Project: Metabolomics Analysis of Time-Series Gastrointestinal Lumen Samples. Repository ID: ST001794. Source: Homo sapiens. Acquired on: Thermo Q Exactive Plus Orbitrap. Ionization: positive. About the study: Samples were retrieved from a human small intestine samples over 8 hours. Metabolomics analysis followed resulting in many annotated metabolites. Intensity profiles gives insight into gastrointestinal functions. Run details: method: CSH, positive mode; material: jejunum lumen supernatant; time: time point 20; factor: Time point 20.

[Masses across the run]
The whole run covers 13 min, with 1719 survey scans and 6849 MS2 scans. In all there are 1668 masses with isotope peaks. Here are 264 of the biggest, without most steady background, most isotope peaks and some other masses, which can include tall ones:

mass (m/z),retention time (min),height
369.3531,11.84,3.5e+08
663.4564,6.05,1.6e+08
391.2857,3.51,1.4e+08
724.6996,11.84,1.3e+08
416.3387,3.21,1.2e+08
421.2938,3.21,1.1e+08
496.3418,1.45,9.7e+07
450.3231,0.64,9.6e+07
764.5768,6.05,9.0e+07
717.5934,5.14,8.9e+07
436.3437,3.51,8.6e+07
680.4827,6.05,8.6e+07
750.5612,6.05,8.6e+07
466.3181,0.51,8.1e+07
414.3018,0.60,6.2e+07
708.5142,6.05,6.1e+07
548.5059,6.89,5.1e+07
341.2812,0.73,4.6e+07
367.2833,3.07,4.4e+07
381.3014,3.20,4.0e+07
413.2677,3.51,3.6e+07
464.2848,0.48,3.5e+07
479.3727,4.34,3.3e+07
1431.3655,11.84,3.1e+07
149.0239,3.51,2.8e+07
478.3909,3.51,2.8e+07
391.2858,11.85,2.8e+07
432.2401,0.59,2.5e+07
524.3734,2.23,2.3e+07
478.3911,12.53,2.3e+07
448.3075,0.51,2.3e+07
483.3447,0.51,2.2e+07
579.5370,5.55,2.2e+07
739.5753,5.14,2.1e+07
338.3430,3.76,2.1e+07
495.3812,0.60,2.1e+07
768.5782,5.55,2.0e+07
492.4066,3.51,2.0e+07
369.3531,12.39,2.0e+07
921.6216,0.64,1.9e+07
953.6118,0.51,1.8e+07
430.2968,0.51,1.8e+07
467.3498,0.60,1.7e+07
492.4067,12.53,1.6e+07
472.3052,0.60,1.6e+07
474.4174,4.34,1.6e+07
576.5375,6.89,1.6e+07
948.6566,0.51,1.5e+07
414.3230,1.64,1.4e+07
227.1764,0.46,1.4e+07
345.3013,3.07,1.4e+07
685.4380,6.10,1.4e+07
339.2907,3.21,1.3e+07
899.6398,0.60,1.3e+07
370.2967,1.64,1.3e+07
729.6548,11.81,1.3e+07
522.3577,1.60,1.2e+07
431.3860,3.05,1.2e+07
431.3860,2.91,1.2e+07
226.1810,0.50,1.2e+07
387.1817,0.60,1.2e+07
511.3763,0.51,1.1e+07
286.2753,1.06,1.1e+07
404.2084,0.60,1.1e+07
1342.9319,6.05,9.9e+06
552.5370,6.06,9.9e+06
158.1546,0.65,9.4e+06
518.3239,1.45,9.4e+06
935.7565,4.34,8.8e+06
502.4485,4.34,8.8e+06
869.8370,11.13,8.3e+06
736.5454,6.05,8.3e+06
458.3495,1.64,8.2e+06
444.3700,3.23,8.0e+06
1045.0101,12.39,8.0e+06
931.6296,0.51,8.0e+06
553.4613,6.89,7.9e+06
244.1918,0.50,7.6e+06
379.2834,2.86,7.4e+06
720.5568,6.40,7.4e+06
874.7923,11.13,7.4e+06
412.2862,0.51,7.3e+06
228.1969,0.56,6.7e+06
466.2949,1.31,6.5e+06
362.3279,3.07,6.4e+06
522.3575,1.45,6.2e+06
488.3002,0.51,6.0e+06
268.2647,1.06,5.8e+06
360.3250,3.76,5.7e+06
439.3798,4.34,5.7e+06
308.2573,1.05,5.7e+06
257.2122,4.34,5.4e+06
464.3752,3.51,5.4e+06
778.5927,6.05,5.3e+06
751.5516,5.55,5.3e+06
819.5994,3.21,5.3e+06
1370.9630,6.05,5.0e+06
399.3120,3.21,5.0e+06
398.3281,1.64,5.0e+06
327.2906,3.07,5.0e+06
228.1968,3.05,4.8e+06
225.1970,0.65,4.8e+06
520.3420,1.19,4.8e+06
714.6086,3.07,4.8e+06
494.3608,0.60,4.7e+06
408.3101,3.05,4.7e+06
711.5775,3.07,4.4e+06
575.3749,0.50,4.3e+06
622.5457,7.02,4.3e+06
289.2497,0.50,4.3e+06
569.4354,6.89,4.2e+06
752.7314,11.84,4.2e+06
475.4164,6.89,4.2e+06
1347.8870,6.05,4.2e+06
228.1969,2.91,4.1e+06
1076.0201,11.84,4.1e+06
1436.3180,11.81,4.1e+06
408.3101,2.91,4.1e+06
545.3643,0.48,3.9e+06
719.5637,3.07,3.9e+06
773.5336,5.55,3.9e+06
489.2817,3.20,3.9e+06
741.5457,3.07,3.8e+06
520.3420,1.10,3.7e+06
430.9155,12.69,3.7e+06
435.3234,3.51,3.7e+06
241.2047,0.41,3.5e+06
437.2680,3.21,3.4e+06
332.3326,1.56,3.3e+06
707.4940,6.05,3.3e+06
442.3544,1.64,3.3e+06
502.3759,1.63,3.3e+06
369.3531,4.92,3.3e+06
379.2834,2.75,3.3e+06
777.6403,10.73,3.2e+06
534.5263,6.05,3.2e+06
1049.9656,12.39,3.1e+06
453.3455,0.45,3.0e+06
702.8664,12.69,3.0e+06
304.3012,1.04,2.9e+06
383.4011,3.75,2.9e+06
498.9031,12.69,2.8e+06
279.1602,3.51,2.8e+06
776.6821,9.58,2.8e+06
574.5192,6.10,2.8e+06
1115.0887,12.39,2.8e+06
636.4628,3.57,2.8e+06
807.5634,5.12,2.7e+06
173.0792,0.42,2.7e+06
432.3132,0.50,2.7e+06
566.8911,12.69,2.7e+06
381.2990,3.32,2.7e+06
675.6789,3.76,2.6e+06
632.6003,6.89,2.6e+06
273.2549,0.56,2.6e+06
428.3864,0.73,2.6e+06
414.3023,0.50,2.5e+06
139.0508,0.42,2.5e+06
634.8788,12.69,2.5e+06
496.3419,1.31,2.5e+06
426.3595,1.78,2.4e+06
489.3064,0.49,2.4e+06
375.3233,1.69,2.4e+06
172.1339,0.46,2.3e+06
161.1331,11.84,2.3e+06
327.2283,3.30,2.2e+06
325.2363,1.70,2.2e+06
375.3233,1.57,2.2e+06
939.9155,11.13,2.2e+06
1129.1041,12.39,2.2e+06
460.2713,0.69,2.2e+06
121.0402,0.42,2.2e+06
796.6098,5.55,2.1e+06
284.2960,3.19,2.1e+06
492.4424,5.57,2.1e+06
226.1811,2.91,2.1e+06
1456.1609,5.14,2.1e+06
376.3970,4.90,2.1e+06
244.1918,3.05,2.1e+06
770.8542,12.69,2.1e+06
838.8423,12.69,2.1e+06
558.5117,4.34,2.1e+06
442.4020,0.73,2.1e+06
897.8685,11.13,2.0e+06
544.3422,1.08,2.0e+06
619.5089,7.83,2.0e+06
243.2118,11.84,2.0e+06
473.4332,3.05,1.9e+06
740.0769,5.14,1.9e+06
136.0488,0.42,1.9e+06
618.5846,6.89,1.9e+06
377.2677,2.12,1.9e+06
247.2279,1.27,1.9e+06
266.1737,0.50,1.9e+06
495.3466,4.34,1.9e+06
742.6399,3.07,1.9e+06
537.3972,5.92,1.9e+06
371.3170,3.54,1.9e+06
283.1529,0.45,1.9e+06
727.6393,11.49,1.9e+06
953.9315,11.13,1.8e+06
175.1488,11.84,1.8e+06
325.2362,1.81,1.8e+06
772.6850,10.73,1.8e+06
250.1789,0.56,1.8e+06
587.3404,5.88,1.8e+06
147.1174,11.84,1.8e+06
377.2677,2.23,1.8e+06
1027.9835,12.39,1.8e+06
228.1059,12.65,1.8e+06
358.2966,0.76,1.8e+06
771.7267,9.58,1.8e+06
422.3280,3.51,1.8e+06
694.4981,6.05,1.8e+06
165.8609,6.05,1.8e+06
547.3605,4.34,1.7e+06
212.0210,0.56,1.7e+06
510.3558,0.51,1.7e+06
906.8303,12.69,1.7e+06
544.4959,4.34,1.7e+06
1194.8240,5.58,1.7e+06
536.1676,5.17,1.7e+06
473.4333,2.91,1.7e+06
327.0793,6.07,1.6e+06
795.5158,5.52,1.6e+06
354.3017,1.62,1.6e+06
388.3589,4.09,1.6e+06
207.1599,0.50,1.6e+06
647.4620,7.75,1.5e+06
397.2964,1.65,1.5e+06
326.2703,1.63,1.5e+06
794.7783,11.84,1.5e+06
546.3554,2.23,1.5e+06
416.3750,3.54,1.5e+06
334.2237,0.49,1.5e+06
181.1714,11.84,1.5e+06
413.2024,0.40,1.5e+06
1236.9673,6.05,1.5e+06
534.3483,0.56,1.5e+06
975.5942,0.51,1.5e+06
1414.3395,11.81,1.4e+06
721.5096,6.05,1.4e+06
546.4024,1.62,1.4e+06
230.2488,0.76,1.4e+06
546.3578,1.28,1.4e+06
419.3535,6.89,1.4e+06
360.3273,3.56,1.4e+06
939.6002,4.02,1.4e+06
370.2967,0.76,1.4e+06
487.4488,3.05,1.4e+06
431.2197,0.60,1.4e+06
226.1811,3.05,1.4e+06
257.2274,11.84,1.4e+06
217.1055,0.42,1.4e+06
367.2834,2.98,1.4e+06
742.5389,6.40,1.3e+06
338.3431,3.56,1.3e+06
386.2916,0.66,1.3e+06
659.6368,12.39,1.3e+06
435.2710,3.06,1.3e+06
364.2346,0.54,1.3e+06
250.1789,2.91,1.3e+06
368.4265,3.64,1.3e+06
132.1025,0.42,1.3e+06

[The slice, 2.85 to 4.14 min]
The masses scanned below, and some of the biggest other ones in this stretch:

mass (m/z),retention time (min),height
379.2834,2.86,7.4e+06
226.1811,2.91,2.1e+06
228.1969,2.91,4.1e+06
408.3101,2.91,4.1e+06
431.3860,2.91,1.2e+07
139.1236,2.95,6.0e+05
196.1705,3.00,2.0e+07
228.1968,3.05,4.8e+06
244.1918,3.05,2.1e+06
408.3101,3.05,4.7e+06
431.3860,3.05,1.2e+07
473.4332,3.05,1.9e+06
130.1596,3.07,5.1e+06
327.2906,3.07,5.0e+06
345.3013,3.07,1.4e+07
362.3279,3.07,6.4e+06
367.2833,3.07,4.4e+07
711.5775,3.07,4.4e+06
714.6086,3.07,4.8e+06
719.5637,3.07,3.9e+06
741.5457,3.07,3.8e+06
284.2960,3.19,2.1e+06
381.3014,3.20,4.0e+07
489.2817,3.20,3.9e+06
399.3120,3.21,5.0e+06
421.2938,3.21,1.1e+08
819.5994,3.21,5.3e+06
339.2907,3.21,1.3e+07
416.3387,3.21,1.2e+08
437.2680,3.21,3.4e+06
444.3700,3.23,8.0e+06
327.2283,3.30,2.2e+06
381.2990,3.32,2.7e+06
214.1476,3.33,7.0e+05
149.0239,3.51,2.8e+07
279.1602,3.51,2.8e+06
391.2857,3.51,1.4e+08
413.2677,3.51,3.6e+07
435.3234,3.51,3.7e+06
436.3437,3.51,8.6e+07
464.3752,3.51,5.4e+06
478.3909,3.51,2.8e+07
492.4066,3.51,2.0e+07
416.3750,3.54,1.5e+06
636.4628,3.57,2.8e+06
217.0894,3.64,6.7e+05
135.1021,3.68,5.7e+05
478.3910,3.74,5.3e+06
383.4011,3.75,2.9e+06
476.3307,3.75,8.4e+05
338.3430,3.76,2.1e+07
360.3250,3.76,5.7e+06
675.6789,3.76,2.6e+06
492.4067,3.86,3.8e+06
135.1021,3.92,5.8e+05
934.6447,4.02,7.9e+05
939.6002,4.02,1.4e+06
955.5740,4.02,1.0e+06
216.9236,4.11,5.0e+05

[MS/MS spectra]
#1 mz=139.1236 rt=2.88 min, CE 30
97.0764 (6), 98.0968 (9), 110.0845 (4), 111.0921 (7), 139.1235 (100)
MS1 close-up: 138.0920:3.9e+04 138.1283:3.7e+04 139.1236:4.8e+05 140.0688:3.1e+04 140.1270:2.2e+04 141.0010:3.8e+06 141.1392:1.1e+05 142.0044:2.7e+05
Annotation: Composition C8H15N2+; not identified further.

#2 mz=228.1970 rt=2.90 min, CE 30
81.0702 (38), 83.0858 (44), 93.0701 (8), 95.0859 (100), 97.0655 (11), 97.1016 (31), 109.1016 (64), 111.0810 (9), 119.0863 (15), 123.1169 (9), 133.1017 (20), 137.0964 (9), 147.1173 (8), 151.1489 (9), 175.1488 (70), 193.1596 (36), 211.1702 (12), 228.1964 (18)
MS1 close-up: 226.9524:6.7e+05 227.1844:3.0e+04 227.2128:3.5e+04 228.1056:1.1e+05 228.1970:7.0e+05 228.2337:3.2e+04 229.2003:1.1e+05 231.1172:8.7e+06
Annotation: Composition C13H26NO2+; not identified further. Likely class: Fatty Acyls.

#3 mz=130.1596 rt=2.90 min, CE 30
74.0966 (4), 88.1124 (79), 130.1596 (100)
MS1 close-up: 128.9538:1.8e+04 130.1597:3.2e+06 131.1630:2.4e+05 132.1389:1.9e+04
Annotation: Composition C8H20N+; not identified further. Likely class: Organonitrogen compounds.

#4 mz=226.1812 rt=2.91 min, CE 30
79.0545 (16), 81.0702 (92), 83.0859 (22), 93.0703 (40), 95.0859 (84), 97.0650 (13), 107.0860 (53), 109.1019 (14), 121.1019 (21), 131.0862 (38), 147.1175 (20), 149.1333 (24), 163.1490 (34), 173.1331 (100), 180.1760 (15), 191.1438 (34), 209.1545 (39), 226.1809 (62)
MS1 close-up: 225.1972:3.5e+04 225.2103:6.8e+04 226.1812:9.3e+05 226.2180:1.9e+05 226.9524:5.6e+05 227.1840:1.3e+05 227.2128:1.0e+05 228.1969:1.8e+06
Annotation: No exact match. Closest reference: Brassylic acid, O=C(O)CCCCCCCCCCCC(=O)O ([M+H-H2O]+ 227.1642), shifted by -0.9840 (+HN -O). (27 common, 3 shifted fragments) That gives C13H24NO2+. Likely change: O replaced by NH (such as acid to amide). The link is tentative.

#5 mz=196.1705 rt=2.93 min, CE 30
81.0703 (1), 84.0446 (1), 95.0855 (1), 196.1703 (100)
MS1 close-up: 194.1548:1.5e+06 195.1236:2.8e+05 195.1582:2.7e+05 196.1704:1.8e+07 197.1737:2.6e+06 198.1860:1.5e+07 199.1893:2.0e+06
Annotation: Composition C12H22NO+; not identified further.

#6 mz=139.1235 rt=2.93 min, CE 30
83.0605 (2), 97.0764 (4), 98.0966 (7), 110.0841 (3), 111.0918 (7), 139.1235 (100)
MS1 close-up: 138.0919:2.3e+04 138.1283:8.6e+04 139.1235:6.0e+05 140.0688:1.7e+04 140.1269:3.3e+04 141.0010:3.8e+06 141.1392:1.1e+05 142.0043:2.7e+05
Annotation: Composition C8H15N2+; not identified further.

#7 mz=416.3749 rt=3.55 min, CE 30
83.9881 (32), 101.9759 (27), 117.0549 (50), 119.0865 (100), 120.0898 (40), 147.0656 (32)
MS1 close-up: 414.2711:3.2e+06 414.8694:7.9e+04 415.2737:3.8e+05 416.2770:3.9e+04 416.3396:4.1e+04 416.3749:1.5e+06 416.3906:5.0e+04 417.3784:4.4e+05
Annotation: Tentative composition C24H50NO4+. Likely class: Fatty Acyls. This scan alone may not settle the call.

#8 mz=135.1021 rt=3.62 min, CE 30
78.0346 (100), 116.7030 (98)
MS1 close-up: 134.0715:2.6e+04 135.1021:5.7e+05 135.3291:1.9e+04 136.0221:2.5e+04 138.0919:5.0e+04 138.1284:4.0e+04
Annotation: Composition C6H15O3+; not identified further. This scan alone may not settle the call. Some main peaks are unassigned, so the spectrum may be mixed.

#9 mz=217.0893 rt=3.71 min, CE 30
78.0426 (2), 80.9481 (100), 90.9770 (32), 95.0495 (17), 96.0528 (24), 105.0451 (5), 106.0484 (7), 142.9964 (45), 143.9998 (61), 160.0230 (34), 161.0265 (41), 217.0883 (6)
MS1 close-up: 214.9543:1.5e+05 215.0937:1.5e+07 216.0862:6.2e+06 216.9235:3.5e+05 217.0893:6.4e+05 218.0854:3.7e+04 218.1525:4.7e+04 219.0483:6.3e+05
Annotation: Losses from the precursor: C4H8 to 161.0265. By mass alone: 95.0495 C6H7O+.

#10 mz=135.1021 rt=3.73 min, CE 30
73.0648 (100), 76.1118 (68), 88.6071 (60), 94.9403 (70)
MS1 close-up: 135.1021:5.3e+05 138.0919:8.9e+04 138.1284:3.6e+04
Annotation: Composition C6H15O3+; not identified further. This scan alone may not settle the call. Some main peaks are unassigned, so the spectrum may be mixed.

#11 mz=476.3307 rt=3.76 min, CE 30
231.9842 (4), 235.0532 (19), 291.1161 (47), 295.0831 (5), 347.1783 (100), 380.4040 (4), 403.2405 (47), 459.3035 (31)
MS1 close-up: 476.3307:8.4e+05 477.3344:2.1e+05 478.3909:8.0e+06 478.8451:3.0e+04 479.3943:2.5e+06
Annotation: Losses from the precursor: NH3 to 459.3035. Tentatively bis(2,4-ditert-butylphenyl) hydrogen phosphite, CC(C)(C)c1ccc(OP(O)Oc2ccc(C(C)(C)C)cc2C(C)(C)C)c(C(C)(C)C)c1 (C28H43O3P, [M+NH4]+). Likely class: Benzene and substituted derivatives.
Candidates for C28H43O3P [M+NH4]+, with the chance of each: bis(2,4-ditert-butylphenyl) hydrogen phosphite, CC(C)(C)c1ccc(OP(O)Oc2ccc(C(C)(C)C)cc2C(C)(C)C)c(C(C)(C)C)c1: 56%; not listed: 44%

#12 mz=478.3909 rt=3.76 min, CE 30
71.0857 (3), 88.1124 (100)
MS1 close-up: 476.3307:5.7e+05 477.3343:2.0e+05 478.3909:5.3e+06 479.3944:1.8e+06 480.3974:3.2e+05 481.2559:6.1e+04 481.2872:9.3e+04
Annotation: Tentative composition C29H52NO4+.

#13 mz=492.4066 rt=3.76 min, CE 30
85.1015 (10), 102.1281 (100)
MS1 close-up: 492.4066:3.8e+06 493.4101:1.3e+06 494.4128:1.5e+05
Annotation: Tentative composition C30H54NO4+.

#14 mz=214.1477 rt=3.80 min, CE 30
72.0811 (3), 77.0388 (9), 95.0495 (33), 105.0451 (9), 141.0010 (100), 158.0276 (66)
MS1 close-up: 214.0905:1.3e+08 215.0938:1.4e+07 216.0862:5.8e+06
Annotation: No annotation. The spectrum may be mixed.

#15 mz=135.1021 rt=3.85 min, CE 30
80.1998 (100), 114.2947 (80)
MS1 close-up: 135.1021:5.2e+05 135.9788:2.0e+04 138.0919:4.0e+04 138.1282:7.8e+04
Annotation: Composition C6H15O3+; not identified further. This scan alone may not settle the call. Some main peaks are unassigned, so the spectrum may be mixed.

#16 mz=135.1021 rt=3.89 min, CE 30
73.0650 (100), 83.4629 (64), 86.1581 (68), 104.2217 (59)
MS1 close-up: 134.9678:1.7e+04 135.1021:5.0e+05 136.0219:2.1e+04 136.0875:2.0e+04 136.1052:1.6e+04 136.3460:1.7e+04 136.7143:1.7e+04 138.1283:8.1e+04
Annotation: Composition C6H15O3+; not identified further. This scan alone may not settle the call. Some main peaks are unassigned, so the spectrum may be mixed.

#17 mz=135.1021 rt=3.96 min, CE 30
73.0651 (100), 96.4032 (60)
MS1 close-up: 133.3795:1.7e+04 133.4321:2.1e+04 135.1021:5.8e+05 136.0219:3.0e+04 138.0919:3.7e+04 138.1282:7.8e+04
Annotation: Ion C6H15O3+, likely [M+H]+ of C6H14O3; structure open. Likely class: Organooxygen compounds. This scan alone may not settle the call.
Candidates for C6H14O3 [M+H]+, with the chance of each: 2-(2-Ethoxyethoxy)ethanol, CCOCCOCCO: 28%; not listed: 72%

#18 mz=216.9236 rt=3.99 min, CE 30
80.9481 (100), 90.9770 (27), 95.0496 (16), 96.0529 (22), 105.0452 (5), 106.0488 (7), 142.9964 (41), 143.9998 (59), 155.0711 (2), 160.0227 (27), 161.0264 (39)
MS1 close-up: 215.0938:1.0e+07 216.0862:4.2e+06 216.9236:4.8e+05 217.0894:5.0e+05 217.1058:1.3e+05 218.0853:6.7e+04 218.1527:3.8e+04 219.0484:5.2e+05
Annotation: Reads as salt cluster ion (C2O2ClF3Na3+). The spectrum may be mixed.

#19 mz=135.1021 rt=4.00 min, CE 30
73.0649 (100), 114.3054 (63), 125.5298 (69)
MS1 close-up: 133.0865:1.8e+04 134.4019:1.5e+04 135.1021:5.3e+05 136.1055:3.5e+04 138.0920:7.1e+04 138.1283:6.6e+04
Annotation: Composition C6H15O3+; not identified further. This scan alone may not settle the call. Some main peaks are unassigned, so the spectrum may be mixed.

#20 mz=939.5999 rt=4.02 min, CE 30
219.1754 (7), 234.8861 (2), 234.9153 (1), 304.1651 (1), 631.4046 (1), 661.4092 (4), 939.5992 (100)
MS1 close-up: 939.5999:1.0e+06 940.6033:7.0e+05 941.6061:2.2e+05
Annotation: [M+Na]+ of C56H84O10, probably CC(C)(C)c1cc(CCC(=O)OCC(CO)(COC(=O)CCc2cc(C(C)(C)C)c(O)c(C(C)(C)C)c2)COC(=O)CCc2cc(C(C)(C)C)c(O)c(C(C)(C)C)c2)cc(C(C)(C)C)c1O.
Candidates for C56H84O10 [M+Na]+, with the chance of each: CC(C)(C)c1cc(CCC(=O)OCC(CO)(COC(=O)CCc2cc(C(C)(C)C)c(O)c(C(C)(C)C)c2)COC(=O)CCc2cc(C(C)(C)C)c(O)c(C(C)(C)C)c2)cc(C(C)(C)C)c1O: 72%; not listed: 28%

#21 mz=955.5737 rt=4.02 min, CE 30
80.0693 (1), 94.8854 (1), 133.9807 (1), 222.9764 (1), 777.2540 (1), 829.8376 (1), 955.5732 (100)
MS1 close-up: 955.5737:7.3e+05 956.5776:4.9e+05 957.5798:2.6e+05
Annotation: Appears at about the same time as scan 20, and the two masses fit one molecule, C56H84O10, as [M+Na]+ there and [M+K]+ here. So this ion is probably C56H84KO10+.

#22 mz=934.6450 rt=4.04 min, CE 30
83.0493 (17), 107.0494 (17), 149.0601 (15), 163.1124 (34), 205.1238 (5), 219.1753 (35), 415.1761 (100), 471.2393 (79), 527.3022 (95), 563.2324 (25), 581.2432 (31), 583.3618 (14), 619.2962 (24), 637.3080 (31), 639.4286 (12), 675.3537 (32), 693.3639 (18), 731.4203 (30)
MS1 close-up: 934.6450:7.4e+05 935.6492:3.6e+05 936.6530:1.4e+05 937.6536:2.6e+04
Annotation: Elutes with scan 20, and together they fit one molecule, C56H84O10, as [M+Na]+ there and [M+NH4]+ here. [M+NH4]+ of C56H84O10, probably CC(C)(C)c1cc(CCC(=O)OCC(CO)(COC(=O)CCc2cc(C(C)(C)C)c(O)c(C(C)(C)C)c2)COC(=O)CCc2cc(C(C)(C)C)c(O)c(C(C)(C)C)c2)cc(C(C)(C)C)c1O.
Candidates for C56H84O10 [M+NH4]+, with the chance of each: CC(C)(C)c1cc(CCC(=O)OCC(CO)(COC(=O)CCc2cc(C(C)(C)C)c(O)c(C(C)(C)C)c2)COC(=O)CCc2cc(C(C)(C)C)c(O)c(C(C)(C)C)c2)cc(C(C)(C)C)c1O: 74%; not listed: 26%

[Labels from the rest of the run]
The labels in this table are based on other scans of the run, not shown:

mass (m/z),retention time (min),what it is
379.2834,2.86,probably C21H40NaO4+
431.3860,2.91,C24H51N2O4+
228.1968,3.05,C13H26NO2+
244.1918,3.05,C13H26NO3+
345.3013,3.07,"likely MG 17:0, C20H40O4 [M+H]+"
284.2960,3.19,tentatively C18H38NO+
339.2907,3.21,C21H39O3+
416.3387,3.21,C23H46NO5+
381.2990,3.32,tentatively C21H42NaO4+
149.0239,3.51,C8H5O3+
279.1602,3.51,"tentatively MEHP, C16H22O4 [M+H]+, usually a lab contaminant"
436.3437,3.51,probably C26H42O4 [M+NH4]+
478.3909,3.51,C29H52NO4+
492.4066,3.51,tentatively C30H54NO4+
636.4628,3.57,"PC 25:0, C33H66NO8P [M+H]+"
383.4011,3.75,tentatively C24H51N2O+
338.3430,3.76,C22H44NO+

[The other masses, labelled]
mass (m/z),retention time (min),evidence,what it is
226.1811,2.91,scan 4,C13H24NO2+
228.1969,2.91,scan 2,C13H26NO2+
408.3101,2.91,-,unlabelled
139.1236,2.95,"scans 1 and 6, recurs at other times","C8H15N2+ (perhaps background, or a peak's tail)"
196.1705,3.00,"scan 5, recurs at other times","C12H22NO+ (perhaps background, or a peak's tail)"
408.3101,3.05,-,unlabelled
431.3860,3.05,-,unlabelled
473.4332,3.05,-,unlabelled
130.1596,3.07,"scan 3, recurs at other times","C8H20N+ (perhaps background, or a peak's tail)"
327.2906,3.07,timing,probably [M+H-H2O]+ of the molecule that gives 345.3013 (likely MG 17:0)
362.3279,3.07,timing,probably [M+NH4]+ of the molecule that gives 345.3013 (likely MG 17:0)
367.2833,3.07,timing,probably [M+Na]+ of the molecule that gives 345.3013 (likely MG 17:0)
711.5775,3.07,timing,probably [2M+Na]+ of the molecule that gives 345.3013 (likely MG 17:0)
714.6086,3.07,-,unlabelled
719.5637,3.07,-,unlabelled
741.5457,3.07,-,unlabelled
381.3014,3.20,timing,probably [M+H-H2O]+ of the molecule that gives 416.3387 (C23H42O5)
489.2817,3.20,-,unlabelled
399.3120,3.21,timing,probably [M+H]+ of the molecule that gives 416.3387 (C23H42O5)
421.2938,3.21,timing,probably [M+Na]+ of the molecule that gives 416.3387 (C23H42O5)
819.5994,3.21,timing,probably [2M+Na]+ of the molecule that gives 416.3387 (C23H42O5)
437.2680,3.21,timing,probably [M+K]+ of the molecule that gives 416.3387 (C23H42O5)
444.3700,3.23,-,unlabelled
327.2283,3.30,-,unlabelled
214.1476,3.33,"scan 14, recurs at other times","unlabelled (perhaps background, or a peak's tail)"
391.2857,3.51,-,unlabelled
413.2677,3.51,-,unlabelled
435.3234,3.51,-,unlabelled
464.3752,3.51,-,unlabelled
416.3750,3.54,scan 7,tentatively C24H50NO4+
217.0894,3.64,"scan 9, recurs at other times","unlabelled (perhaps background, or a peak's tail)"
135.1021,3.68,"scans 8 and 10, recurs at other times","probably C6H15O3+ (the spectrum may be mixed) (perhaps background, or a peak's tail)"
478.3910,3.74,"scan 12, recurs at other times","tentatively C29H52NO4+ (perhaps background, or a peak's tail)"
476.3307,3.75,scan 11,"tentatively bis(2,4-ditert-butylphenyl) hydrogen phosphite, C28H43O3P [M+NH4]+, usually a lab contaminant"
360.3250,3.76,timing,probably [M+Na]+ of the molecule that gives 338.3430 (C22H43NO)
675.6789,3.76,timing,probably [2M+H]+ of the molecule that gives 338.3430 (C22H43NO)
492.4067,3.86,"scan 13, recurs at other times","tentatively C30H54NO4+ (perhaps background, or a peak's tail)"
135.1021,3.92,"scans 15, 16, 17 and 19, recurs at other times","probably C6H14O3 [M+H]+ (perhaps background, or a peak's tail)"
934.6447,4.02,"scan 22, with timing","probably [M+NH4]+ of the molecule that gives 939.6002 (C56H84O10), usually a lab contaminant"
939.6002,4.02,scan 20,"likely CC(C)(C)c1cc(CCC(=O)OCC(CO)(COC(=O)CCc2cc(C(C)(C)C)c(O)c(C(C)(C)C)c2)COC(=O)CCc2cc(C(C)(C)C)c(O)c(C(C)(C)C)c2)cc(C(C)(C)C)c1O, C56H84O10 [M+Na]+, usually a lab contaminant"
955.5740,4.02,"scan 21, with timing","probably [M+K]+ of the molecule that gives 939.6002 (C56H84O10), usually a lab contaminant"
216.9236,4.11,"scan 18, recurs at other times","probably a salt cluster ion (perhaps background, or a peak's tail)"

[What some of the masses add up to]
- At 3.07 min, 5 masses probably come from one molecule, likely MG 17:0 (C20H40O4): 345.3013 [M+H]+, 367.2833 [M+Na]+, 362.3279 [M+NH4]+, 327.2906 [M+H-H2O]+ and 711.5775 [2M+Na]+.
- At 3.21 min, 6 masses probably come from one molecule, C23H42O5: 416.3387 [M+NH4]+, 399.3120 [M+H]+, 421.2938 [M+Na]+, 437.2680 [M+K]+, 381.3014 [M+H-H2O]+ and 819.5994 [2M+Na]+.
- At 3.76 min, 3 masses probably come from one molecule, C22H43NO: 338.3430 [M+H]+, 360.3250 [M+Na]+ and 675.6789 [2M+H]+.
- At 4.02 min, 3 masses probably come from one molecule, likely CC(C)(C)c1cc(CCC(=O)OCC(CO)(COC(=O)CCc2cc(C(C)(C)C)c(O)c(C(C)(C)C)c2)COC(=O)CCc2cc(C(C)(C)C)c(O)c(C(C)(C)C)c2)cc(C(C)(C)C)c1O (C56H84O10), usually a lab contaminant: 939.6002 [M+Na]+, 934.6447 [M+NH4]+ and 955.5740 [M+K]+.